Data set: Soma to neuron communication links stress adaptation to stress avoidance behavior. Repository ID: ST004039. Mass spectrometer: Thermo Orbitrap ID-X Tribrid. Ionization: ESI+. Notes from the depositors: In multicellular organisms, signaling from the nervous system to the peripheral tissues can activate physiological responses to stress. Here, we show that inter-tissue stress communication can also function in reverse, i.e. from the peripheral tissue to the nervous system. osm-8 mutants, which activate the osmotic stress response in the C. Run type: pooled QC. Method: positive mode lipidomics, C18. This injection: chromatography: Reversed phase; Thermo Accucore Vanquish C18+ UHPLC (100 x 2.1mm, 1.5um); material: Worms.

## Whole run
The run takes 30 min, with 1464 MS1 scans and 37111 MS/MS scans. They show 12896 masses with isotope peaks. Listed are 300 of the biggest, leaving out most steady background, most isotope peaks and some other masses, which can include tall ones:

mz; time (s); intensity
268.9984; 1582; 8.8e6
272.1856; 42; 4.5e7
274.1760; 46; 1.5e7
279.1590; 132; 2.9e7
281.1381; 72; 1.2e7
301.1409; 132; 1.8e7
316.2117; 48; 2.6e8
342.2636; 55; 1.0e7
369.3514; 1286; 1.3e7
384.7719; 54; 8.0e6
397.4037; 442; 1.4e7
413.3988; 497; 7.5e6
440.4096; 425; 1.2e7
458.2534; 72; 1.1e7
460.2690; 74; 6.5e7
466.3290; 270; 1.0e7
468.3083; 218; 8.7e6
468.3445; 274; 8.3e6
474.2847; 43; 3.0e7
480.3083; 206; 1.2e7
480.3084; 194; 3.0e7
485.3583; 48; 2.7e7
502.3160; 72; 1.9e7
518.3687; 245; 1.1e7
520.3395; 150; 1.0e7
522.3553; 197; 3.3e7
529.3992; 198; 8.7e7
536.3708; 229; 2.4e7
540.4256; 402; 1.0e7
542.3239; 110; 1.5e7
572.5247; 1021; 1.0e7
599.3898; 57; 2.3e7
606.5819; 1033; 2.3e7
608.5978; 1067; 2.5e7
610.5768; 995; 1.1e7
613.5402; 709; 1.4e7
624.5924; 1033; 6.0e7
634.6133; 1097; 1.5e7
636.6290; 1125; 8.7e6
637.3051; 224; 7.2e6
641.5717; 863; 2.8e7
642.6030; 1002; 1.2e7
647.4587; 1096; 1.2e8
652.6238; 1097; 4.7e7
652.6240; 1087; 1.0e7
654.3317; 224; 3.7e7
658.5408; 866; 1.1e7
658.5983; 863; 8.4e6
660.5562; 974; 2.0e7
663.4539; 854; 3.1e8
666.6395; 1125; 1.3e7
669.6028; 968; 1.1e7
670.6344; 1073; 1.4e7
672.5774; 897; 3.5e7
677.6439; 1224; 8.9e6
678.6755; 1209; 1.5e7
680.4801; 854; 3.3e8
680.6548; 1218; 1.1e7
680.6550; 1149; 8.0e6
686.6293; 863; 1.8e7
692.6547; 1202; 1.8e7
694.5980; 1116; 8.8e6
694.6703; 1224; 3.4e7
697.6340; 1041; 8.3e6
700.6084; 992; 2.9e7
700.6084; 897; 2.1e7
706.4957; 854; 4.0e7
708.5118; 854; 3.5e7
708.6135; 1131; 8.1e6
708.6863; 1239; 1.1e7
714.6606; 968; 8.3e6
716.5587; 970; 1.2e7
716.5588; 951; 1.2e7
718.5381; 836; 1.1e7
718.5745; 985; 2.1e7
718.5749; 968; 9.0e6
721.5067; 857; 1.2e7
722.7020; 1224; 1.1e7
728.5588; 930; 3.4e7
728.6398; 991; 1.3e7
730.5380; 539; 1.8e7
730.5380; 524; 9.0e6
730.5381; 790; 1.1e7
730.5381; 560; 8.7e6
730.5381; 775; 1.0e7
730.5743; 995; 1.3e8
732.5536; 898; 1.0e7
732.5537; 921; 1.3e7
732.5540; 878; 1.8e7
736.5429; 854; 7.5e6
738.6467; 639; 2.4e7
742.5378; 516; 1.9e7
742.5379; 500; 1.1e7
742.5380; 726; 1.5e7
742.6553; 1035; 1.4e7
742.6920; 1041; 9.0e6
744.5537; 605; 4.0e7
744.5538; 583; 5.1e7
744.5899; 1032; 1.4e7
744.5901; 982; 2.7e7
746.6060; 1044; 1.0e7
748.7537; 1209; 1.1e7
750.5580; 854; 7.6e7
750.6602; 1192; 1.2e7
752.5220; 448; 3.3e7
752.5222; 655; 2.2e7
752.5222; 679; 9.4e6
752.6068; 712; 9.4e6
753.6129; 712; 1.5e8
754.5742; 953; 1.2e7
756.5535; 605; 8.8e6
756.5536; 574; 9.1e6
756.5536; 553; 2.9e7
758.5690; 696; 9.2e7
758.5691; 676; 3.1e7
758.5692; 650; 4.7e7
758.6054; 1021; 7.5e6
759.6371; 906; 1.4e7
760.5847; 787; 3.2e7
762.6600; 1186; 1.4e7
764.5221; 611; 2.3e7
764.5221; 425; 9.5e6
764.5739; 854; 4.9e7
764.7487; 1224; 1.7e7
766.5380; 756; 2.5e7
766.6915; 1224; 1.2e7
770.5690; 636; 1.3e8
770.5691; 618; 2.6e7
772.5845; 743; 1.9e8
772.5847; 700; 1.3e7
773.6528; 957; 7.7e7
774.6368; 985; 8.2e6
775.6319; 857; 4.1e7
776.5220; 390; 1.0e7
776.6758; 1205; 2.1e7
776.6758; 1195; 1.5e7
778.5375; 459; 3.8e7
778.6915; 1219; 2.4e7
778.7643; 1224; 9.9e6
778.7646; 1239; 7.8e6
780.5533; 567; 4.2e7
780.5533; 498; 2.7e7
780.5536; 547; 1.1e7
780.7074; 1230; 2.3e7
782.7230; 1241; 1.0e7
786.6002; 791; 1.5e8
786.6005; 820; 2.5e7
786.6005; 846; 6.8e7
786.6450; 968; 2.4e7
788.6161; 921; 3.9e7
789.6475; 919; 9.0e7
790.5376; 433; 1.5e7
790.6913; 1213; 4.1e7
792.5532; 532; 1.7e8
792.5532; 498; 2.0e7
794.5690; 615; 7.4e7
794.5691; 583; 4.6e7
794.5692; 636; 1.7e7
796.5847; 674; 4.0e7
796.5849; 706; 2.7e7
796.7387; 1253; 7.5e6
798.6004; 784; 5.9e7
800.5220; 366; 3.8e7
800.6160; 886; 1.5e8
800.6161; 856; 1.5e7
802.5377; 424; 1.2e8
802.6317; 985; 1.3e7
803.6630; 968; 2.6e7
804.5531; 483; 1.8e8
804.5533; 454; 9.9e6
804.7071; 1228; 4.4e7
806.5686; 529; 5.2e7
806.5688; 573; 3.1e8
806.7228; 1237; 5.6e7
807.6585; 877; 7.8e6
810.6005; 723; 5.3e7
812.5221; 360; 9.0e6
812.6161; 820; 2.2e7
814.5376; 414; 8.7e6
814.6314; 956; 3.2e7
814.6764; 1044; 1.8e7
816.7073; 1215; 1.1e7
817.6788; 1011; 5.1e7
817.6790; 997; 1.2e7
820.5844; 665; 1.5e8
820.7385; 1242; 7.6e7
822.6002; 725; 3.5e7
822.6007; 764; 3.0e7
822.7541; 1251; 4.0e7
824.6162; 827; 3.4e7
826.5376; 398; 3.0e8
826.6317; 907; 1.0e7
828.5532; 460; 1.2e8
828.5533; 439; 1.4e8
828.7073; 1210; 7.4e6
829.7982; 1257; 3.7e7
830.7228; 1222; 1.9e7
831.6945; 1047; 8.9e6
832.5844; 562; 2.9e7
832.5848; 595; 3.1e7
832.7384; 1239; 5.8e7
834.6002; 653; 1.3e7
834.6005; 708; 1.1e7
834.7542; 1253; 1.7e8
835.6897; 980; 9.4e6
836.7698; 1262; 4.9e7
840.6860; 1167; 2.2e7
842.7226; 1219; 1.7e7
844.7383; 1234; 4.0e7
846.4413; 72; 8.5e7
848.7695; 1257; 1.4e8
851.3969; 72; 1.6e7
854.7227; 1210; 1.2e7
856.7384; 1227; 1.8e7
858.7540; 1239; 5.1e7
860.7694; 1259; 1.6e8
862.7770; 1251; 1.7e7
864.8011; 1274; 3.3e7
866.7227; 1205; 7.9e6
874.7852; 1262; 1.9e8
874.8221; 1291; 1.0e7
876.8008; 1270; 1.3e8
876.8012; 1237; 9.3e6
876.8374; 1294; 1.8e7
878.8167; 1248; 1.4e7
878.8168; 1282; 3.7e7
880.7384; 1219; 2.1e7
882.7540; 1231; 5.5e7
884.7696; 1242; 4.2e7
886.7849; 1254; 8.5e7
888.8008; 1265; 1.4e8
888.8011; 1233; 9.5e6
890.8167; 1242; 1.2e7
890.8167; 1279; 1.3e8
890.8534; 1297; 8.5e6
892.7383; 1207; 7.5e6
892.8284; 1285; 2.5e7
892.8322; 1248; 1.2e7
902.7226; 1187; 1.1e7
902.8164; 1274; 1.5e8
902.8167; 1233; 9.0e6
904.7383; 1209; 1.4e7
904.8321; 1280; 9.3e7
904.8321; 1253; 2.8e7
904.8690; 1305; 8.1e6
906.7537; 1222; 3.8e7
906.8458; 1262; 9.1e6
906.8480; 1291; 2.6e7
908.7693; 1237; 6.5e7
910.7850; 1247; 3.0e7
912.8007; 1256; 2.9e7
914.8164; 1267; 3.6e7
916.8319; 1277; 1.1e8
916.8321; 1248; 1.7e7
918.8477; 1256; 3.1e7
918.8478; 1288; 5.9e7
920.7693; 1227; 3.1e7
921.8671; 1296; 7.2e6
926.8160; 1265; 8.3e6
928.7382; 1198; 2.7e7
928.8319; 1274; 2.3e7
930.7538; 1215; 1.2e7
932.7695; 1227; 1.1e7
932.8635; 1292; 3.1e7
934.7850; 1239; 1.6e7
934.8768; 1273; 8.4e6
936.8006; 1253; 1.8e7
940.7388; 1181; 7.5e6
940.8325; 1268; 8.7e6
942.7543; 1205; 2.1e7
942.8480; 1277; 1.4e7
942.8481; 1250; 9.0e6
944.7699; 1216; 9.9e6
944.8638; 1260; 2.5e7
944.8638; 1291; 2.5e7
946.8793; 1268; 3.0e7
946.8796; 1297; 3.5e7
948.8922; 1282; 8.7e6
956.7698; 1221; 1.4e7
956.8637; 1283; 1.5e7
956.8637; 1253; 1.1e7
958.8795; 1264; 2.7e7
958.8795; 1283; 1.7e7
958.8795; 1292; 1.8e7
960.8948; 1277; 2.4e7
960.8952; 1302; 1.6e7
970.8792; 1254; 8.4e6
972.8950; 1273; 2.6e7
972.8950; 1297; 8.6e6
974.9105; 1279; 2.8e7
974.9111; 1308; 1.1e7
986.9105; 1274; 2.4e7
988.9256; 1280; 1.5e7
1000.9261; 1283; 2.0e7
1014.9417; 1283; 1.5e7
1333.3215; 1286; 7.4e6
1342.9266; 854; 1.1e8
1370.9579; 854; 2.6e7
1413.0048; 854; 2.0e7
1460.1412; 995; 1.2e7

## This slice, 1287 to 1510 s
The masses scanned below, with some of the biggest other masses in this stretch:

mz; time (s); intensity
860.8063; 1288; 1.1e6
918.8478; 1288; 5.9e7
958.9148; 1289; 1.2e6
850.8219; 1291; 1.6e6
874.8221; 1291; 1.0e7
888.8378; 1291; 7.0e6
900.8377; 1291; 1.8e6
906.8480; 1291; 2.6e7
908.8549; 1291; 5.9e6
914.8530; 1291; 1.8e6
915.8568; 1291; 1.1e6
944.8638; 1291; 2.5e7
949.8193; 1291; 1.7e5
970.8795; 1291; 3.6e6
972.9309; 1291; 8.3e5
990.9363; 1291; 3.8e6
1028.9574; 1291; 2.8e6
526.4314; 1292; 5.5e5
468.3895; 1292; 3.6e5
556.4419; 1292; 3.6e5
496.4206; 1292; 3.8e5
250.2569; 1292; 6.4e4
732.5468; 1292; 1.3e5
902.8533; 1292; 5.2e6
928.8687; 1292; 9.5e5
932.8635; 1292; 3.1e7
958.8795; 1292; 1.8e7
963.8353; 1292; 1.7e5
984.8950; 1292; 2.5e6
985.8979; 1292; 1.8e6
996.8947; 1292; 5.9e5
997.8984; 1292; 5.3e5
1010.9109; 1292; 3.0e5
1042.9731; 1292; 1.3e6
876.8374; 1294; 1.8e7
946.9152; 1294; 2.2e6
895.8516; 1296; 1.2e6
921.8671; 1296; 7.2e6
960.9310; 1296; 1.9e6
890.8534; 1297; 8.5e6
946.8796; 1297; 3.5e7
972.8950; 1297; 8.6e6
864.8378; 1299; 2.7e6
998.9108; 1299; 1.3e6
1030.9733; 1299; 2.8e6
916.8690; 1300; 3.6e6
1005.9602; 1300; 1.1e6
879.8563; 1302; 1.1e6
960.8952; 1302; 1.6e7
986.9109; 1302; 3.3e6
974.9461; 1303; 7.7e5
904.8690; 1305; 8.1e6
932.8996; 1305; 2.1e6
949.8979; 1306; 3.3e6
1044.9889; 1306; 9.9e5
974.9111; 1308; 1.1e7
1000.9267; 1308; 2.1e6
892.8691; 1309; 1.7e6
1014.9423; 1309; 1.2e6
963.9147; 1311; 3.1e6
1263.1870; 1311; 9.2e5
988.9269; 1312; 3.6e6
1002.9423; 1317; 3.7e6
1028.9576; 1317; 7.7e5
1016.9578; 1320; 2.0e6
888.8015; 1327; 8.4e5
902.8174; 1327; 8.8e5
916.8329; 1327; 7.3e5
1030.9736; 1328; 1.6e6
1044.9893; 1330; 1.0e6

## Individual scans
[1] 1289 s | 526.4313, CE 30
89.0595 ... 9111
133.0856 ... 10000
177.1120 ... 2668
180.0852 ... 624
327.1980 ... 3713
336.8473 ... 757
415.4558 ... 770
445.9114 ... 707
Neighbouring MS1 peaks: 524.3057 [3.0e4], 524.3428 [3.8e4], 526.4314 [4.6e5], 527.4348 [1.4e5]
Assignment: Likely formula C27H56O8 ([M+NH4]+, ion C27H60NO8+). Class: Organooxygen compounds.
Candidates for C27H56O8 [M+NH4]+, with the chance of each: 19% CCCCCCCCCCCCCOCCOCCOCCOCCOCCOCCOCCO; 10% CCCCCCCCCCCC(C)OCCOCCOCCOCCOCCOCCOCCO (in silico); 71% other

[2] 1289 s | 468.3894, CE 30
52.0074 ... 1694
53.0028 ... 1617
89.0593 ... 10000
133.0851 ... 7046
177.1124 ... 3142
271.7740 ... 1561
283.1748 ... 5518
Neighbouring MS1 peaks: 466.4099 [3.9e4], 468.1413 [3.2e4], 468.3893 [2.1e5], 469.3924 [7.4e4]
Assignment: Likely formula C24H50O7 ([M+NH4]+, ion C24H54NO7+). Class: Organooxygen compounds.
Candidates for C24H50O7 [M+NH4]+, with the chance of each: 15% Hexaethylene glycol monododecyl ether, CCCCCCCCCCCCOCCOCCOCCOCCOCCOCCO; 5% CCCCCCCCCCC(C)OCCOCCOCCOCCOCCOCCO (in silico); 4% CCCCCCCC(CCCC)OCCOCCOCCOCCOCCOCCO; 76% other
Peak assignments: 53.0028 C3HO+; 283.1748 C12H27O7+

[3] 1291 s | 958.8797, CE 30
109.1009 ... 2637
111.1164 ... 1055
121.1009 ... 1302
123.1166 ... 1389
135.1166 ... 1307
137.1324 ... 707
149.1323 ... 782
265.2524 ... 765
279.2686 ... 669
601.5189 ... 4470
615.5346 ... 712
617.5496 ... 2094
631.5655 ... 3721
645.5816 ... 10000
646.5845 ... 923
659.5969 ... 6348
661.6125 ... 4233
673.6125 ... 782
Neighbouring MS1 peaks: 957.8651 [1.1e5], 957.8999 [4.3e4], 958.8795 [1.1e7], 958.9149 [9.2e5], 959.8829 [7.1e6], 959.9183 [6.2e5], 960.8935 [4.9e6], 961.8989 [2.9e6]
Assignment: [M+NH4]+ of TG 58:3, C61H112O6 (rule-based lipid annotation).
Peak assignments: 109.1009 C8H13+; 111.1164 C8H15+; 121.1009 C9H13+; 123.1166 C9H15+; 135.1166 C10H15+; 137.1324 C10H17+; 149.1323 C11H17+; 265.2524 C18H33O+; 279.2686 C19H35O+; 601.5189 C39H69O4+; 615.5346 C40H71O4+; 617.5496 C40H73O4+; 631.5655 C41H75O4+; 645.5816 C42H77O4+; 659.5969 C43H79O4+; 661.6125 C43H81O4+; 673.6125 C44H81O4+

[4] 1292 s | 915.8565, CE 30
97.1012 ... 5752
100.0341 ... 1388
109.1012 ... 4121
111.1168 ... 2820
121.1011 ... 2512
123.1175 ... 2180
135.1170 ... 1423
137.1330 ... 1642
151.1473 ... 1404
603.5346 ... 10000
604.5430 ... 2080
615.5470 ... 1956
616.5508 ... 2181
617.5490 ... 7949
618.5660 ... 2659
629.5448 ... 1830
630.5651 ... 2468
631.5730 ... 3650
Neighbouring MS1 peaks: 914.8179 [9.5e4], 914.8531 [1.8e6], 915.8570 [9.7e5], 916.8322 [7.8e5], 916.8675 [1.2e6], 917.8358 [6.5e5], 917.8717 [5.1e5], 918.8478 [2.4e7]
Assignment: Best ion formula, uncertain: C59H112NO5+. What was isolated is the M+1 isotope of that ion.

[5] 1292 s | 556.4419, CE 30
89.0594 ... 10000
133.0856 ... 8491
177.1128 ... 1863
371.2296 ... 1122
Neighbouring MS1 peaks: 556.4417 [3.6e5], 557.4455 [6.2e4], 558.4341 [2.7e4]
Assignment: [M+NH4]+ of C28H58O9; probably Octaethylene glycol monododecyl ether, CCCCCCCCCCCCOCCOCCOCCOCCOCCOCCOCCOCCO or a near isomer. Class: Organooxygen compounds.
Peak assignments: 89.0594 C4H9O2+; 133.0856 C6H13O3+; 177.1128 C8H17O4+

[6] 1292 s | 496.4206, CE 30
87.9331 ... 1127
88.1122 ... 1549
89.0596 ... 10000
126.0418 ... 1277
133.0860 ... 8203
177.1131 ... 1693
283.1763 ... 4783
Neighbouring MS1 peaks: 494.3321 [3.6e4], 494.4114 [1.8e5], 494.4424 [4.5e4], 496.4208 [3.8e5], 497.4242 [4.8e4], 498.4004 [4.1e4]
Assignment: Likely formula C26H54O7 ([M+NH4]+, ion C26H58NO7+). Class: Organooxygen compounds.

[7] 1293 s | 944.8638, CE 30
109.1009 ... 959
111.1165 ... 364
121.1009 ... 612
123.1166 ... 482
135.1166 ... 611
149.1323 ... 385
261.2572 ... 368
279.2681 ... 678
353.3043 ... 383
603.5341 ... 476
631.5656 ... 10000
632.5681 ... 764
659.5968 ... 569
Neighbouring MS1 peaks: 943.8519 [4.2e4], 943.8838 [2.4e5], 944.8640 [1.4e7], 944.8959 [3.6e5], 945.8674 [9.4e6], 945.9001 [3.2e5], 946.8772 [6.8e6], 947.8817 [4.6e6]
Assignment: [M+NH4]+ of TG 57:3, C60H110O6 (rule-based lipid annotation).
Peak assignments: 109.1009 C8H13+; 121.1009 C9H13+; 123.1166 C9H15+; 135.1166 C10H15+; 279.2681 C19H35O+; 603.5341 C39H71O4+; 631.5656 C41H75O4+; 659.5968 C43H79O4+

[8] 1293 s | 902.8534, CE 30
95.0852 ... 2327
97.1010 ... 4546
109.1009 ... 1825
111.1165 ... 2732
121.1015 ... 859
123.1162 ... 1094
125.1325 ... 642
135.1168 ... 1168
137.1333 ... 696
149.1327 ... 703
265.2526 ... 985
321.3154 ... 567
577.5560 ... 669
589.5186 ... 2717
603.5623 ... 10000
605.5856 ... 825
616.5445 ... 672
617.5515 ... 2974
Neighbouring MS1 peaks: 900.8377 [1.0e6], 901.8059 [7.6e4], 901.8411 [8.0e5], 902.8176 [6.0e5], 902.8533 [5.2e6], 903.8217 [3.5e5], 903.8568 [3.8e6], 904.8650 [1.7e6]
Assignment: Best ion formula, uncertain: C58H112NO5+.
Peak assignments: 95.0852 C7H11+; 97.1010 C7H13+; 109.1009 C8H13+; 111.1165 C8H15+; 121.1015 C9H13+; 123.1162 C9H15+; 125.1325 C9H17+; 135.1168 C10H15+; 149.1327 C11H17+; 265.2526 C18H33O+; 321.3154 C22H41O+; 577.5560 C38H73O3+; 589.5186 C38H69O4+; 605.5856 C40H77O3+

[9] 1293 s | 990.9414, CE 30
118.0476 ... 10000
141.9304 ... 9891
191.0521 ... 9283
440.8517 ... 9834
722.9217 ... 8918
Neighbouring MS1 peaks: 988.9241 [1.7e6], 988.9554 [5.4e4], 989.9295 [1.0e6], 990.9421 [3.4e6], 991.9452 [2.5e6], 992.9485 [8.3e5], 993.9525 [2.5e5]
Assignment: Best ion formula, uncertain: C63H124NO6+. This scan alone may not settle the call.

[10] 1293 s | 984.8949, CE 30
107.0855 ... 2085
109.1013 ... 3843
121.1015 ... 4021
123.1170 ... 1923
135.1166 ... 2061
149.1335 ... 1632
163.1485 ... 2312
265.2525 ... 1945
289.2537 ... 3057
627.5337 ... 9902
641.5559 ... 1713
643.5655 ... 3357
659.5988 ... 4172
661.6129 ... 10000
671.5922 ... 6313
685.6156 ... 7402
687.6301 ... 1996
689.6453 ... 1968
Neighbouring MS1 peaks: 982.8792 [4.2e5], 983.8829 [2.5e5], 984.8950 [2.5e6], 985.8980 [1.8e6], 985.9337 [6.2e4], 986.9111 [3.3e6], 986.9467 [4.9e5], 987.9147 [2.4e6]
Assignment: Level 3: TG 60:4 | C63H114O6 | [M+NH4]+. Only the total of carbons and double bonds is known.
Peak assignments: 107.0855 C8H11+; 109.1013 C8H13+; 121.1015 C9H13+; 123.1170 C9H15+; 135.1166 C10H15+; 163.1485 C12H19+; 265.2525 C18H33O+; 627.5337 C41H71O4+; 643.5655 C42H75O4+; 661.6129 C43H81O4+

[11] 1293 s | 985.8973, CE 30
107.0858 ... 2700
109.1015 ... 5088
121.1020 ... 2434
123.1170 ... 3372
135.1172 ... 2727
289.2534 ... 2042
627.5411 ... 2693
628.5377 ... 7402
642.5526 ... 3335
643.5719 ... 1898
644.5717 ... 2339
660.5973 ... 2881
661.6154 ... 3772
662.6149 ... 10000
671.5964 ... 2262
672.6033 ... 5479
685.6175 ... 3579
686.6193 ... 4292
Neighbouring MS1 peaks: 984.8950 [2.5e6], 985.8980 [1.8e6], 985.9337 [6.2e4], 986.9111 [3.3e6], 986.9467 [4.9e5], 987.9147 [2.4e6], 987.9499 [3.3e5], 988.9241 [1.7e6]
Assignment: The ion is C63H118NO6+. What was isolated is the M+1 isotope of that ion.

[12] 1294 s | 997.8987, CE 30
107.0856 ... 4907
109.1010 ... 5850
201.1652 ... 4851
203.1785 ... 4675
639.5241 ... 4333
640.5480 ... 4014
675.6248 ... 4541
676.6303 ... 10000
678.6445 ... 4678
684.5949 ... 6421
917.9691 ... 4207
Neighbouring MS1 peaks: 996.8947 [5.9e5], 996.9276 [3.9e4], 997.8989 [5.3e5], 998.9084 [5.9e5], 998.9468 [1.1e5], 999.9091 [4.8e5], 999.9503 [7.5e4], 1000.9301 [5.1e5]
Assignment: Best ion formula, uncertain: C64H118NO6+. What was isolated is the M+1 isotope of that ion.

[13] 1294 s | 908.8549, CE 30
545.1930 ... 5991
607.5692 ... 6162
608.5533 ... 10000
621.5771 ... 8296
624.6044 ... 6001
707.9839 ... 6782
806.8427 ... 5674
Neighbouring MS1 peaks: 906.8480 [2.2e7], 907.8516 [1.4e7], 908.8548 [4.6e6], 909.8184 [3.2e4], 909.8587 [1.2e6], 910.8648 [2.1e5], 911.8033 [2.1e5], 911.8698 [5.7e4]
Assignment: Best ion formula, uncertain: C57H112NO6+. What was isolated is the M+2 isotope of that ion.

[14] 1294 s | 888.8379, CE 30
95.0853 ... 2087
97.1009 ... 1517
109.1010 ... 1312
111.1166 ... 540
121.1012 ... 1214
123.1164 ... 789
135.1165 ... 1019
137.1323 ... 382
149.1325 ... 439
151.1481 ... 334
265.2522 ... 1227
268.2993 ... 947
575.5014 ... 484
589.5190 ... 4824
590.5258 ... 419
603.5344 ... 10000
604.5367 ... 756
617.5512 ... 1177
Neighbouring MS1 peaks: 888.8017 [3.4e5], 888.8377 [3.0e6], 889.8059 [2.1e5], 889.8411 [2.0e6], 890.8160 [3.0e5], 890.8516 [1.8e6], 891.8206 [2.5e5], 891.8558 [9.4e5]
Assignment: Best ion formula, uncertain: C57H110NO5+.
Peak assignments: 95.0853 C7H11+; 97.1009 C7H13+; 109.1010 C8H13+; 111.1166 C8H15+; 121.1012 C9H13+; 123.1164 C9H15+; 135.1165 C10H15+; 149.1325 C11H17+; 265.2522 C18H33O+; 268.2993 C18H38N+; 575.5014 C37H67O4+; 589.5190 C38H69O4+; 603.5344 C39H71O4+

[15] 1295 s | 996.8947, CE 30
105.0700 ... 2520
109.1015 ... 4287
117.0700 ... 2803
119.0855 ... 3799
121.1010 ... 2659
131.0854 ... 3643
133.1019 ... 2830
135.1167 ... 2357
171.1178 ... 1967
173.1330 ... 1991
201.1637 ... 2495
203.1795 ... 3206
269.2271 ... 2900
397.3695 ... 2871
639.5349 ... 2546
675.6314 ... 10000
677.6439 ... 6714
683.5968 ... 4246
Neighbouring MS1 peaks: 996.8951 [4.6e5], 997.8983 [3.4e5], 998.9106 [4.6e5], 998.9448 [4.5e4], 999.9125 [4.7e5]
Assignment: The ion is C64H118NO6+. Class: Glycerolipids.
Peak assignments: 105.0700 C8H9+; 109.1015 C8H13+; 117.0700 C9H9+; 119.0855 C9H11+; 121.1010 C9H13+; 131.0854 C10H11+; 133.1019 C10H13+; 135.1167 C10H15+; 173.1330 C13H17+; 201.1637 C15H21+; 203.1795 C15H23+; 397.3695 C28H47N+•; 639.5349 C42H71O4+; 675.6314 C47H81NO+•; 677.6439 C44H85O4+; 683.5968 C45H79O4+

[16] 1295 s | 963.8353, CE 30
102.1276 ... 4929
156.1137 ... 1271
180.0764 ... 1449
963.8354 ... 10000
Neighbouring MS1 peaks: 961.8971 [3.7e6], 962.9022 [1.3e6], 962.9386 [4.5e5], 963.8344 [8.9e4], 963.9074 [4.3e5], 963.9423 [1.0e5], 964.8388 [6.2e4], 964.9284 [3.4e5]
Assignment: Elutes with scan 3, and together they fit one molecule, C61H112O6, as [M+NH4]+ there and [M+Na]+ here. So this ion is probably C61H112NaO6+.

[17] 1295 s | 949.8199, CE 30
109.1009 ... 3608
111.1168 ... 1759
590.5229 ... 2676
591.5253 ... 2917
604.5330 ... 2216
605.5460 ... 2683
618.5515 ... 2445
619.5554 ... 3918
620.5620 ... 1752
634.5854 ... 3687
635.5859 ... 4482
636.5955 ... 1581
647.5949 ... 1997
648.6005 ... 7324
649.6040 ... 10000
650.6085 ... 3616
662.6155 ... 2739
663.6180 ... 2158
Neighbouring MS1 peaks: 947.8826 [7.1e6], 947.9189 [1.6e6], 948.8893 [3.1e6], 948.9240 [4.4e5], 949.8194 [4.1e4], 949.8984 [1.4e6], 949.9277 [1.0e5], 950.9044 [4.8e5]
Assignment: Appears at about the same time as scan 7, and together they fit one molecule, C60H110O6, as [M+NH4]+ there and [M+Na]+ here. That would make the ion C60H110NaO6+.

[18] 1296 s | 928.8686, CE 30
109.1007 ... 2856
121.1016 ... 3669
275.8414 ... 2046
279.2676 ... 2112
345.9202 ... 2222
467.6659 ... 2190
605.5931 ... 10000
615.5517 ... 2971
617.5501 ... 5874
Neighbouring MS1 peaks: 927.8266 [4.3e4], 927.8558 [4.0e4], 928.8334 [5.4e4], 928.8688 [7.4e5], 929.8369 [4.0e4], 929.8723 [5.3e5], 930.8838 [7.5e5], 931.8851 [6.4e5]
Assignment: Best ion formula, uncertain: C60H114NO5+. This scan alone may not settle the call.

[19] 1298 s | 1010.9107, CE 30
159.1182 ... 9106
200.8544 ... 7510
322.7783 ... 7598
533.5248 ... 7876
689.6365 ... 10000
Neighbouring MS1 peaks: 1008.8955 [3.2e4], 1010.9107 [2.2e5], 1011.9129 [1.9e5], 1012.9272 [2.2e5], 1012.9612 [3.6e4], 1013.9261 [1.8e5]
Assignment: Best ion formula, uncertain: C65H120NO6+. Some main peaks are unassigned, so the spectrum may be mixed.

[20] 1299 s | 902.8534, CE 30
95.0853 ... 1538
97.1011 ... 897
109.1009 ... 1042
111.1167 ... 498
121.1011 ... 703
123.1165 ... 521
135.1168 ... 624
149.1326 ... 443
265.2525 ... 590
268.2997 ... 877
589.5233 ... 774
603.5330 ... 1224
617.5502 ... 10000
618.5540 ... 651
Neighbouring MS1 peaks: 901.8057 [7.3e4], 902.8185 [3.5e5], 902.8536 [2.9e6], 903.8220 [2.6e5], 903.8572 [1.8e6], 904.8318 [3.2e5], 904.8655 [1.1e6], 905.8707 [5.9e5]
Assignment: Best ion formula, uncertain: C58H112NO5+.
Peak assignments: 95.0853 C7H11+; 97.1011 C7H13+; 109.1009 C8H13+; 111.1167 C8H15+; 121.1011 C9H13+; 123.1165 C9H15+; 135.1168 C10H15+; 149.1326 C11H17+; 265.2525 C18H33O+; 268.2997 C18H38N+; 603.5330 C39H71O4+; 617.5502 C40H73O4+

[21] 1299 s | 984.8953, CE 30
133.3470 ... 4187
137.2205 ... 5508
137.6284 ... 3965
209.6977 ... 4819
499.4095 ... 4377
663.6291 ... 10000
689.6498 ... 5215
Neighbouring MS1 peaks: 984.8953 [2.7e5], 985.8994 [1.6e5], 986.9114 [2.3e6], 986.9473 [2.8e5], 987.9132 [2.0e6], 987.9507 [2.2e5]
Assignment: Best ion formula, uncertain: C63H118NO6+.

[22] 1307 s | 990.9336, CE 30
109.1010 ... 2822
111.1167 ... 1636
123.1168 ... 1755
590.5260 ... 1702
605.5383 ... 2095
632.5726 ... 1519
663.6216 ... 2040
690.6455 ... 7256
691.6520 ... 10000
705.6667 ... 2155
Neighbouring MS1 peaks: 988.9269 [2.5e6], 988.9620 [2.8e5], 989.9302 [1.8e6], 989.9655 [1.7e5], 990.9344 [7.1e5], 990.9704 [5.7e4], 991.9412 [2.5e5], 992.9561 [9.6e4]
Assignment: Best ion formula, uncertain: C63H122NO6+. What was isolated is the M+2 isotope of that ion.

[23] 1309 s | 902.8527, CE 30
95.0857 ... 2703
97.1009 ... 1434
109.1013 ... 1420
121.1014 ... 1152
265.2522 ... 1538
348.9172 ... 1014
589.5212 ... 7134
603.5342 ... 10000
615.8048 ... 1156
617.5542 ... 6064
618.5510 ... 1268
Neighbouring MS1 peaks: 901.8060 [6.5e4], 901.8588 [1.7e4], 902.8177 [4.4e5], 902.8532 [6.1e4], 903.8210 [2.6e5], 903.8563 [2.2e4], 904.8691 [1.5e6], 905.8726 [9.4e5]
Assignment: Best ion formula, uncertain: C58H112NO5+. The spectrum may be mixed.
Peak assignments: 95.0857 C7H11+; 97.1009 C7H13+; 109.1013 C8H13+; 121.1014 C9H13+; 265.2522 C18H33O+; 603.5342 C39H71O4+

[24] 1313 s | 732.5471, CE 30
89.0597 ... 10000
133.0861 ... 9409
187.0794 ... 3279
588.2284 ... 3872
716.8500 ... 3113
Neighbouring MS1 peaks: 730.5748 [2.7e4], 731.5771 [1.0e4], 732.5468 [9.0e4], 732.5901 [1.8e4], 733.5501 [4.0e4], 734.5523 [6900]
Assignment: Likely formula C36H74O13 ([M+NH4]+, ion C36H78NO13+).
Candidates for C36H74O13 [M+NH4]+, with the chance of each: 26% CCCCCCCCCCCCOCCOCCOCCOCCOCCOCCOCCOCCOCCOCCOCCOCCO; 4% CCCCCCOCCOCCOCCOCCOCCOCCOCCOCCOCCOCCOCCOCCOCCCCCC; 70% other
Peak assignments: 89.0597 C4H9O2+; 133.0861 C6H13O3+

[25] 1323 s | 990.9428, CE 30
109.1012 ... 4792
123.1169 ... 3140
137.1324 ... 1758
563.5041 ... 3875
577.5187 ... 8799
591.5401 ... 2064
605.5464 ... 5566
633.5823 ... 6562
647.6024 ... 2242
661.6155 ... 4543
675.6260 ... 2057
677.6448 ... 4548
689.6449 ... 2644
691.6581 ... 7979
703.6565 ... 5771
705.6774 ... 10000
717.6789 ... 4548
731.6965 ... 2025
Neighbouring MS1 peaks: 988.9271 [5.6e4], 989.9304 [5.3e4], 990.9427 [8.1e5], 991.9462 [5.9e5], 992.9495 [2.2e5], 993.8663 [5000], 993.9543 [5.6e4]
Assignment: Lipid: TG 60:1 (C63H120O6, [M+NH4]+).
Peak assignments: 109.1012 C8H13+; 123.1169 C9H15+; 137.1324 C10H17+; 563.5041 C36H67O4+; 577.5187 C37H69O4+; 633.5823 C41H77O4+; 675.6260 C44H83O4+; 677.6448 C44H85O4+; 689.6449 C45H85O4+; 691.6581 C45H87O4+

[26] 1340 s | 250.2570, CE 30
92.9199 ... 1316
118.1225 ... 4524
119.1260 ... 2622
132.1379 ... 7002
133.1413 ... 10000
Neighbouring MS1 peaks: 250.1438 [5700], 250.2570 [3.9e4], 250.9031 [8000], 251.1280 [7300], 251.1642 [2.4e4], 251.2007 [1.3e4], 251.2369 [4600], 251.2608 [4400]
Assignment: No confident formula. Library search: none.

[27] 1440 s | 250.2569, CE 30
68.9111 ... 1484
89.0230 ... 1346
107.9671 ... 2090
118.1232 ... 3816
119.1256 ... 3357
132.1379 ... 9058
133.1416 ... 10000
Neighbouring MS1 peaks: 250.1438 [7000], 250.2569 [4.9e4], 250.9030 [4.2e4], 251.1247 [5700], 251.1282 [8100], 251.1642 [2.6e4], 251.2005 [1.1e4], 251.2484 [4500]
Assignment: No confident formula. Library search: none.

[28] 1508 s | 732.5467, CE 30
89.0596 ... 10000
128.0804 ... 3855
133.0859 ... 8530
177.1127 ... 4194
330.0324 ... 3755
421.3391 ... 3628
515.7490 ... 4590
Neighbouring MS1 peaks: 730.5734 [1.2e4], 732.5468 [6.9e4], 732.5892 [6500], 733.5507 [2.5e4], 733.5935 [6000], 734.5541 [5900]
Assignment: The ion is C36H78NO13+. Class: Organooxygen compounds.
Peak assignments: 89.0596 C4H9O2+; 133.0859 C6H13O3+; 177.1127 C8H17O4+

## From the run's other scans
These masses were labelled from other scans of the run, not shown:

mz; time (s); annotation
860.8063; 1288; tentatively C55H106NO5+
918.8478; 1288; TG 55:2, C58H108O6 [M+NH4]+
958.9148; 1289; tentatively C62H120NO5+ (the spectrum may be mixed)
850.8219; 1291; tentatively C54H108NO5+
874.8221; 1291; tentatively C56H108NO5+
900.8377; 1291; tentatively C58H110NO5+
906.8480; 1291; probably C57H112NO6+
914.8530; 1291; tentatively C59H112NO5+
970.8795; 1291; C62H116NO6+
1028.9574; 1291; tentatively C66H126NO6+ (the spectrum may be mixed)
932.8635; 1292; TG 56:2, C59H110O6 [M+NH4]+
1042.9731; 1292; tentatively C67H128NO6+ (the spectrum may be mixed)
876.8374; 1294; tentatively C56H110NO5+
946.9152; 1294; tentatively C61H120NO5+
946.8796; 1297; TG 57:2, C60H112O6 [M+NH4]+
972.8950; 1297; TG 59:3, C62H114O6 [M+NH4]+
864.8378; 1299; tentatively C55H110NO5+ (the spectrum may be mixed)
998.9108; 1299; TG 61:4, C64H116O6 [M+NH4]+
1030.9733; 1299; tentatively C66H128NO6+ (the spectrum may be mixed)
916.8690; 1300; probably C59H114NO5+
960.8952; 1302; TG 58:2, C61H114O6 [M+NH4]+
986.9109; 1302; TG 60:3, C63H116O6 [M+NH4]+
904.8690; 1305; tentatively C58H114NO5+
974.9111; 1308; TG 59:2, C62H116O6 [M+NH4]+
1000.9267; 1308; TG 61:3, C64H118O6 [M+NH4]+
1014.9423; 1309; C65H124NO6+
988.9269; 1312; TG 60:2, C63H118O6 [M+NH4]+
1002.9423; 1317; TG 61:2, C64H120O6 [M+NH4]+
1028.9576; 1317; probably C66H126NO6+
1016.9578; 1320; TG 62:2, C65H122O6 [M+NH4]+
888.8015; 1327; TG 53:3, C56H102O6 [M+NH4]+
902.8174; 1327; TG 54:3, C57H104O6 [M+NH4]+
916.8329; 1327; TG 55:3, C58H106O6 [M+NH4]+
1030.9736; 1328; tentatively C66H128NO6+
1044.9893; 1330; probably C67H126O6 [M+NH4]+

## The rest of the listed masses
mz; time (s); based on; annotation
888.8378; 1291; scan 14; tentatively C57H110NO5+
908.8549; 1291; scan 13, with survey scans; probably an isotope peak of 906.8480
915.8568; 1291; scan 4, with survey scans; probably an isotope peak of 914.8530
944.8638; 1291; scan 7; TG 57:3, C60H110O6 [M+NH4]+
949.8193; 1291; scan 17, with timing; probably [M+Na]+ of the molecule that gives 944.8638 (TG 57:3)
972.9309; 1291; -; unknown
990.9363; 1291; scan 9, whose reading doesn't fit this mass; unknown
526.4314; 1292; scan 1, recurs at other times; probably C27H56O8 [M+NH4]+ (perhaps background, or a peak's tail)
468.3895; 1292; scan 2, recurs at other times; probably C24H50O7 [M+NH4]+ (perhaps background, or a peak's tail)
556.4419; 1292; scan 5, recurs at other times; likely Octaethylene glycol monododecyl ether or an isomer, C28H58O9 [M+NH4]+, usually a lab contaminant (perhaps background, or a peak's tail)
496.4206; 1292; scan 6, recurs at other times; probably C26H54O7 [M+NH4]+ (perhaps background, or a peak's tail)
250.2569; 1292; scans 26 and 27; unknown
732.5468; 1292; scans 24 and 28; probably C36H74O13 [M+NH4]+
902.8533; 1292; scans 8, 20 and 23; tentatively C58H112NO5+
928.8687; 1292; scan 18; tentatively C60H114NO5+
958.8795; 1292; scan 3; TG 58:3, C61H112O6 [M+NH4]+
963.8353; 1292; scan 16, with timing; probably [M+Na]+ of the molecule that gives 958.8795 (TG 58:3)
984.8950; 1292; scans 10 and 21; TG 60:4, C63H114O6 [M+NH4]+
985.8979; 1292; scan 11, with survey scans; probably an isotope peak of 984.8950
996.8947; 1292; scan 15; C64H118NO6+
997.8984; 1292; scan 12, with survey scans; probably an isotope peak of 996.8947
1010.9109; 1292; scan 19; tentatively C65H120NO6+ (the spectrum may be mixed)
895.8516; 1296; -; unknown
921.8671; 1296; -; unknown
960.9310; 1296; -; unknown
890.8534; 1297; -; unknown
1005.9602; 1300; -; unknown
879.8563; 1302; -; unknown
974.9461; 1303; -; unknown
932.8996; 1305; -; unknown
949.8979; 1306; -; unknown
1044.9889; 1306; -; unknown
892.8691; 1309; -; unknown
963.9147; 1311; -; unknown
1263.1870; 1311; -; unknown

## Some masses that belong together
- At 1291 s, 2 masses probably come from one molecule, TG 57:3 (C60H110O6): 944.8638 [M+NH4]+ and 949.8193 [M+Na]+.
- At 1292 s, 2 masses probably come from one molecule, TG 58:3 (C61H112O6): 958.8795 [M+NH4]+ and 963.8353 [M+Na]+.